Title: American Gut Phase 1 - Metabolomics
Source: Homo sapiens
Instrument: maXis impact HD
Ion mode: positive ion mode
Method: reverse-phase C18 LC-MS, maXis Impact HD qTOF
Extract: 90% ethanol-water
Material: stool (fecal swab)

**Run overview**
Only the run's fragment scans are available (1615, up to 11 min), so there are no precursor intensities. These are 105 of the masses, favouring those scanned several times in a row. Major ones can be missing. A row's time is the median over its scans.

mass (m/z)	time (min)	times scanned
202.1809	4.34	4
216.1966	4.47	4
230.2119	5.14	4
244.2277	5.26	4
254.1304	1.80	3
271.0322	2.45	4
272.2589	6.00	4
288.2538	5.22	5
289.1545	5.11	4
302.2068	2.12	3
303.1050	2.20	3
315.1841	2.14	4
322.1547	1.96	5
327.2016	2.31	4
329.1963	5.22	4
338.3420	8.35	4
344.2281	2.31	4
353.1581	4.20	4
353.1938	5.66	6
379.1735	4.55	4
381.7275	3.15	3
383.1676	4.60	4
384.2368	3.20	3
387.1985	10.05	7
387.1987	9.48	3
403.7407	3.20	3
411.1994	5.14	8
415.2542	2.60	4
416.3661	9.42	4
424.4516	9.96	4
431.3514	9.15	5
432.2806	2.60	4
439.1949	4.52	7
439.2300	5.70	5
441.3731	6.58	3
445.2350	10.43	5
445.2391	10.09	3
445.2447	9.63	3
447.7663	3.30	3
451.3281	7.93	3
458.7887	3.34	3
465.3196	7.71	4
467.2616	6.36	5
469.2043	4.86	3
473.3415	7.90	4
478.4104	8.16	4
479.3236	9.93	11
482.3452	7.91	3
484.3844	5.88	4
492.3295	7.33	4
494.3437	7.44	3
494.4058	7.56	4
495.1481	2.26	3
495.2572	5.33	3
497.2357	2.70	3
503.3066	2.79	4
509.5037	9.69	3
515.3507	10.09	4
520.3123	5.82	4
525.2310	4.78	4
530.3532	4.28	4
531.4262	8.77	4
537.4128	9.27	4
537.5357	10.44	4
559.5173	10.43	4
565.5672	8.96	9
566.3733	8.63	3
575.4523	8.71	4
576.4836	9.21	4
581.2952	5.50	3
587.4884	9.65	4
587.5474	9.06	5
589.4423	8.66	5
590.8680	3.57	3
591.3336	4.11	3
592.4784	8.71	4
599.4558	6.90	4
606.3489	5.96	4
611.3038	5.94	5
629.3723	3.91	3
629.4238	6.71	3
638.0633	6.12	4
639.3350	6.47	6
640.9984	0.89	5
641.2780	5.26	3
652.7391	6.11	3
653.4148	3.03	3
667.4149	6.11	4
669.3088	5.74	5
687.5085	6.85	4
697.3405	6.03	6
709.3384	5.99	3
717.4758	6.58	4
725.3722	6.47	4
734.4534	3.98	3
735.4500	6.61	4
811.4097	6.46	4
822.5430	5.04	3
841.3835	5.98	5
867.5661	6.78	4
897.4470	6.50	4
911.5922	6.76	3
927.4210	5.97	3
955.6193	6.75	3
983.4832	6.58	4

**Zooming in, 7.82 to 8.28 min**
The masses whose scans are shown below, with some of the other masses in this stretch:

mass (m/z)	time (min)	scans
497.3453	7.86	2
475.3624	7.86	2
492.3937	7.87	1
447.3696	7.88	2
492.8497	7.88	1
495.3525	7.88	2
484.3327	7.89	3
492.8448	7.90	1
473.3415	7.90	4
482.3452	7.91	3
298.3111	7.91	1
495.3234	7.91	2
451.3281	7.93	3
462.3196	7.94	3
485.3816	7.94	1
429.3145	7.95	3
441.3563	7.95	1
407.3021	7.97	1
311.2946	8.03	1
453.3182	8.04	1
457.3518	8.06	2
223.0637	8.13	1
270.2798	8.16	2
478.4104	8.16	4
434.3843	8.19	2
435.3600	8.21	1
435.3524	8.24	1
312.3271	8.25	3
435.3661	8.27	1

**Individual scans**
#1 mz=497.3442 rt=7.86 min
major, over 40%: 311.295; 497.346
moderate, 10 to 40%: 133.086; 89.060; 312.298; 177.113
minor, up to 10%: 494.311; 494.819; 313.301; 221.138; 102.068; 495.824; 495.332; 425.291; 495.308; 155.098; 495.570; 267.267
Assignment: Best ion formula, uncertain: C26H50NaO7+.
Assigned peaks:
  m/z 311.295 C20H39O2+
  m/z 497.346 C26H50NaO7+ (precursor)

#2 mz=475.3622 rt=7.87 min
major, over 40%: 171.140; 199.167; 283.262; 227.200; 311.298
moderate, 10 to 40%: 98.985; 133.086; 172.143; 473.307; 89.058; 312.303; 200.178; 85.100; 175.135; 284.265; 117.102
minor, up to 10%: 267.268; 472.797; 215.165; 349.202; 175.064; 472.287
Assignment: Best ion formula, uncertain: C26H51O7+.

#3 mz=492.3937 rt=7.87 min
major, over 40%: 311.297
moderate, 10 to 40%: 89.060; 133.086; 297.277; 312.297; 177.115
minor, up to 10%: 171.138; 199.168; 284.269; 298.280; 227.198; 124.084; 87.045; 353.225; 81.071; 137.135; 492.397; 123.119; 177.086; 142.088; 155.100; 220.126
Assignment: Low-mass fragments fit 171.138 C10H19O2+, 89.060 C4H9O2+. Possible markers: 89.060 (polyethylene glycol unit). No formula scored well. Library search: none.

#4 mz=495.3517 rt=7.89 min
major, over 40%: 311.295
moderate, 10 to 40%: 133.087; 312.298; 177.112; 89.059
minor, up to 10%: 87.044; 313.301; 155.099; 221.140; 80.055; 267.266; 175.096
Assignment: Low-mass fragments fit 89.059 C4H9O2+, 87.044 C4H7O2+. Possible markers: 89.059 (polyethylene glycol unit). No formula scored well. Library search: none.

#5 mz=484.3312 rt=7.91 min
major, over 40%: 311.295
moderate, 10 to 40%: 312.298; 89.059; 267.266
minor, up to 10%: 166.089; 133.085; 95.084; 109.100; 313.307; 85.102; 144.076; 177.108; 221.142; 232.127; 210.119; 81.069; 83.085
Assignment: Low-mass fragments fit 109.100 C8H13+, 89.059 C4H9O2+. No formula scored well. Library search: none.

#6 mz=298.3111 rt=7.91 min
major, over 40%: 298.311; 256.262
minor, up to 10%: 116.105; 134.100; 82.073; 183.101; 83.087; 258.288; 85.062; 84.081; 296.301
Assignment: Tentatively Palmitoylisopropylamide, CCCCCCCCCCCCCCCC(=O)NC(C)C or a related isomer (C19H39NO, [M+H]+).
Assigned peaks:
  m/z 256.262 C16H34NO+ loss of C3H6
  m/z 298.311 C19H40NO+ (precursor)

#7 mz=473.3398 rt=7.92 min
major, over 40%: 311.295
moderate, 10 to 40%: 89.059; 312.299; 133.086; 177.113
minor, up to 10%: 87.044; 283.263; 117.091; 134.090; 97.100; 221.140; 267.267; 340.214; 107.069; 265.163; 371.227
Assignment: Tentatively Phylloquinone, CC(=CCC1=C(C)C(=O)c2ccccc2C1=O)CCCC(C)CCCC(C)CCCC(C)C or a related isomer (C31H46O2, [M+Na]+). This scan alone may not settle the call.
Assigned peaks:
  m/z 87.044 C4H7O2+
  m/z 311.295 C20H39O2+

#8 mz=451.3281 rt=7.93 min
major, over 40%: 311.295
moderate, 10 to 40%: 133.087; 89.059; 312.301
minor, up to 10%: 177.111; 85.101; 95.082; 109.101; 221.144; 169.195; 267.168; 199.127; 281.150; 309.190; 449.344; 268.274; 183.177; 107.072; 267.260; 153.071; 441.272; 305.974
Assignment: Low-mass fragments fit 89.059 C4H9O2+, 85.101 C6H13+. Possible markers: 89.059 (polyethylene glycol unit). No formula scored well. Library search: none.

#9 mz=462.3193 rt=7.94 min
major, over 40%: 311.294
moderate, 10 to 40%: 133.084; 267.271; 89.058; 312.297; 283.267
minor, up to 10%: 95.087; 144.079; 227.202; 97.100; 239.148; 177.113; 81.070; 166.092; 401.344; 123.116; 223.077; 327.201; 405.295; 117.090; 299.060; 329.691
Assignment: Best ion formula, uncertain: C27H44NO5+. This scan alone may not settle the call.
Assigned peaks:
  m/z 97.100 C7H13+
  m/z 311.294 C20H39O2+
Structure candidates for C27H40O5 [M+NH4]+, most likely first:
  CC1CCC2(OC1)OC1CC3C4CCC5CC(O)CCC5(C)C4C(=O)C(=O)C3(C)C1C2C, p=13%
  CC1COC2(OC3CC4C5CCC6CC(O)CCC6(C)C5CC(=O)C4(C)C3C2C)C(=O)C1, p=8%
  Nummularogenin, CC1CCC2(OC1)OC1CC3C4CCC5CC(O)C(=O)CC5(C)C4CC(=O)C3(C)C1C2C, p=8%
  CC1COC2(OC3CC4C5CC(=O)C6CC(O)CCC6(C)C5CCC4(C)C3C2C)C(=O)C1, p=7%
  other, p=64%

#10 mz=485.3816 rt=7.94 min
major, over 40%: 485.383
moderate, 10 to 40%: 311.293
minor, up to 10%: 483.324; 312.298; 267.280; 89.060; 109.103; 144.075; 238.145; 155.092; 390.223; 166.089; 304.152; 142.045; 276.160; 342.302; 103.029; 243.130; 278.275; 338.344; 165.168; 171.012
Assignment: Best ion formula, uncertain: C28H53O6+. This scan alone may not settle the call.

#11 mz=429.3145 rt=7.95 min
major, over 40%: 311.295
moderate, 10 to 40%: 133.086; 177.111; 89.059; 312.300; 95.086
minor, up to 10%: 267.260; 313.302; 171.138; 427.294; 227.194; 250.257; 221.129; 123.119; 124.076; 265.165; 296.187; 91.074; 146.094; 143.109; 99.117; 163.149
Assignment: Low-mass fragments fit 124.076 C7H10NO+, 95.086 C7H11+, 89.059 C4H9O2+. Possible markers: 89.059 (polyethylene glycol unit). No formula scored well. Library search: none.

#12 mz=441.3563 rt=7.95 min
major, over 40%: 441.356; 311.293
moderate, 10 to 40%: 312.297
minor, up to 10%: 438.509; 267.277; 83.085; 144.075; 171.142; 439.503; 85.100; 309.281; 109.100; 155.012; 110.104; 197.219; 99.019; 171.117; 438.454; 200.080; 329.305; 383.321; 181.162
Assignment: Best ion formula, uncertain: C26H49O5+. This scan alone may not settle the call.

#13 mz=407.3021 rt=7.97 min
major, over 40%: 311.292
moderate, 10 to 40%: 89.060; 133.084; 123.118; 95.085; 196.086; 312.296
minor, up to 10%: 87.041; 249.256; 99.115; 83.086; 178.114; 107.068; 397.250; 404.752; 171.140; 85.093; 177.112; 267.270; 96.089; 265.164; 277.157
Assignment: Best ion formula, uncertain: C21H43O7+. This scan alone may not settle the call.
Assigned peaks:
  m/z 83.086 C6H11+
  m/z 89.060 C4H9O2+
  m/z 95.085 C7H11+
  m/z 177.112 C8H17O4+
  m/z 265.164 C12H25O6+
  m/z 311.292 C20H39O2+ loss of CH4O5

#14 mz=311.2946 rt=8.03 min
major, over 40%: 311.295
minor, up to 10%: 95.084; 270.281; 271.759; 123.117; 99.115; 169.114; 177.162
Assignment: Best ion formula, uncertain: C20H39O2+.

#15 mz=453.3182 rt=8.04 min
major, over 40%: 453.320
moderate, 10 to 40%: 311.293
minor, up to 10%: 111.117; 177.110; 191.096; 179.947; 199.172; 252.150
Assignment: Best ion formula, uncertain: C26H45O6+. This scan alone may not settle the call.
Assigned peaks:
  m/z 111.117 C8H15+
  m/z 311.293 C20H39O2+
  m/z 453.320 C26H45O6+ (precursor)

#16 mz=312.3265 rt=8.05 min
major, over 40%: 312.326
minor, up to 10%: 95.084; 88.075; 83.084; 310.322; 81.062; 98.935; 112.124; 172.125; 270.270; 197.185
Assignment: The ion is C20H42NO+. This scan alone may not settle the call.

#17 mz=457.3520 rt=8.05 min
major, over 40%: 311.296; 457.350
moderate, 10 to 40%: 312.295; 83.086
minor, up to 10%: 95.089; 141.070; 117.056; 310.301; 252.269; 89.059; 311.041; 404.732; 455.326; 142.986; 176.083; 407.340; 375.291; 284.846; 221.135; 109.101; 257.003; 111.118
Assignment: Best ion formula, uncertain: C26H49O6+. This scan alone may not settle the call.

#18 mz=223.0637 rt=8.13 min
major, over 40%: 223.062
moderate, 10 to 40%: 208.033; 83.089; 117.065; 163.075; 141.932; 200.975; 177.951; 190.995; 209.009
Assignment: Likely siloxane background ion. This scan alone may not settle the call.

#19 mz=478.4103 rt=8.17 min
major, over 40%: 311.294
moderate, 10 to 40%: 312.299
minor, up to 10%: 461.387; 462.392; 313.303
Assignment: The ion is C26H56NO6+. Some main peaks are unassigned, so the spectrum may be mixed.

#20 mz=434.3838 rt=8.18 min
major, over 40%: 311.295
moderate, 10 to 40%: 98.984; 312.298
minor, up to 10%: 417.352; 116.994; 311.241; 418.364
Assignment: The ion is C24H52NO5+. Some main peaks are unassigned, so the spectrum may be mixed.

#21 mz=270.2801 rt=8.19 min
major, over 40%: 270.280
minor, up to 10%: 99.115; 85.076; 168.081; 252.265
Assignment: The ion is C17H36NO+. This scan alone may not settle the call.

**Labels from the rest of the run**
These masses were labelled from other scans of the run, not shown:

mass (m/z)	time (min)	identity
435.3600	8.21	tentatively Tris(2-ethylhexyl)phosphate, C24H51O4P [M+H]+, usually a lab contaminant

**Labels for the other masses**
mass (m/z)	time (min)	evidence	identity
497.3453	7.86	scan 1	tentatively C26H50NaO7+
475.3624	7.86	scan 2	tentatively C26H51O7+
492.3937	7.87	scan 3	unknown
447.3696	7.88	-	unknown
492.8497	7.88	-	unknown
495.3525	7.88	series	likely an ethoxylated polymer, in a series 44.026 Da apart in neutral mass
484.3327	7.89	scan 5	unknown
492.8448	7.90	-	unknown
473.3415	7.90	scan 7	tentatively Phylloquinone or an isomer, C31H46O2 [M+Na]+, though it lies in a PEG-type series
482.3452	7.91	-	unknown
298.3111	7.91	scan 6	tentatively Palmitoylisopropylamide or an isomer, C19H39NO [M+H]+
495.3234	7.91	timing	probably [M+2Na-H]+ of the molecule that gives 473.3415 (tentatively Phylloquinone or an isomer), though it lies in a PEG-type series
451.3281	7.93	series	likely an ethoxylated polymer, in a series 44.026 Da apart in neutral mass
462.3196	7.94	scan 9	tentatively C27H44NO5+
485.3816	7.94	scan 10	tentatively C28H53O6+
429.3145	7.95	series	likely an ethoxylated polymer, in a series 44.026 Da apart in neutral mass
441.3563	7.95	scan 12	tentatively C26H49O5+
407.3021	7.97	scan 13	tentatively C21H43O7+, in a PEG-type series, so probably a contaminant
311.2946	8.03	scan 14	tentatively C20H39O2+
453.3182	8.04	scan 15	tentatively C26H45O6+
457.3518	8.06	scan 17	tentatively C26H49O6+
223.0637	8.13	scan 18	probably a siloxane background ion
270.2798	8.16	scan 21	probably C17H36NO+
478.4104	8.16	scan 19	probably C26H56NO6+ (the spectrum may be mixed)
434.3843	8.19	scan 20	probably C24H52NO5+ (the spectrum may be mixed)
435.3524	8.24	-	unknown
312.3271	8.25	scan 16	probably C20H42NO+
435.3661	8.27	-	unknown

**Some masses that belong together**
- At 7.90 min, 2 masses probably come from one molecule, tentatively Phylloquinone or an isomer (C31H46O2), though it lies in a PEG-type series: 473.3415 [M+Na]+ and 495.3234 [M+2Na-H]+.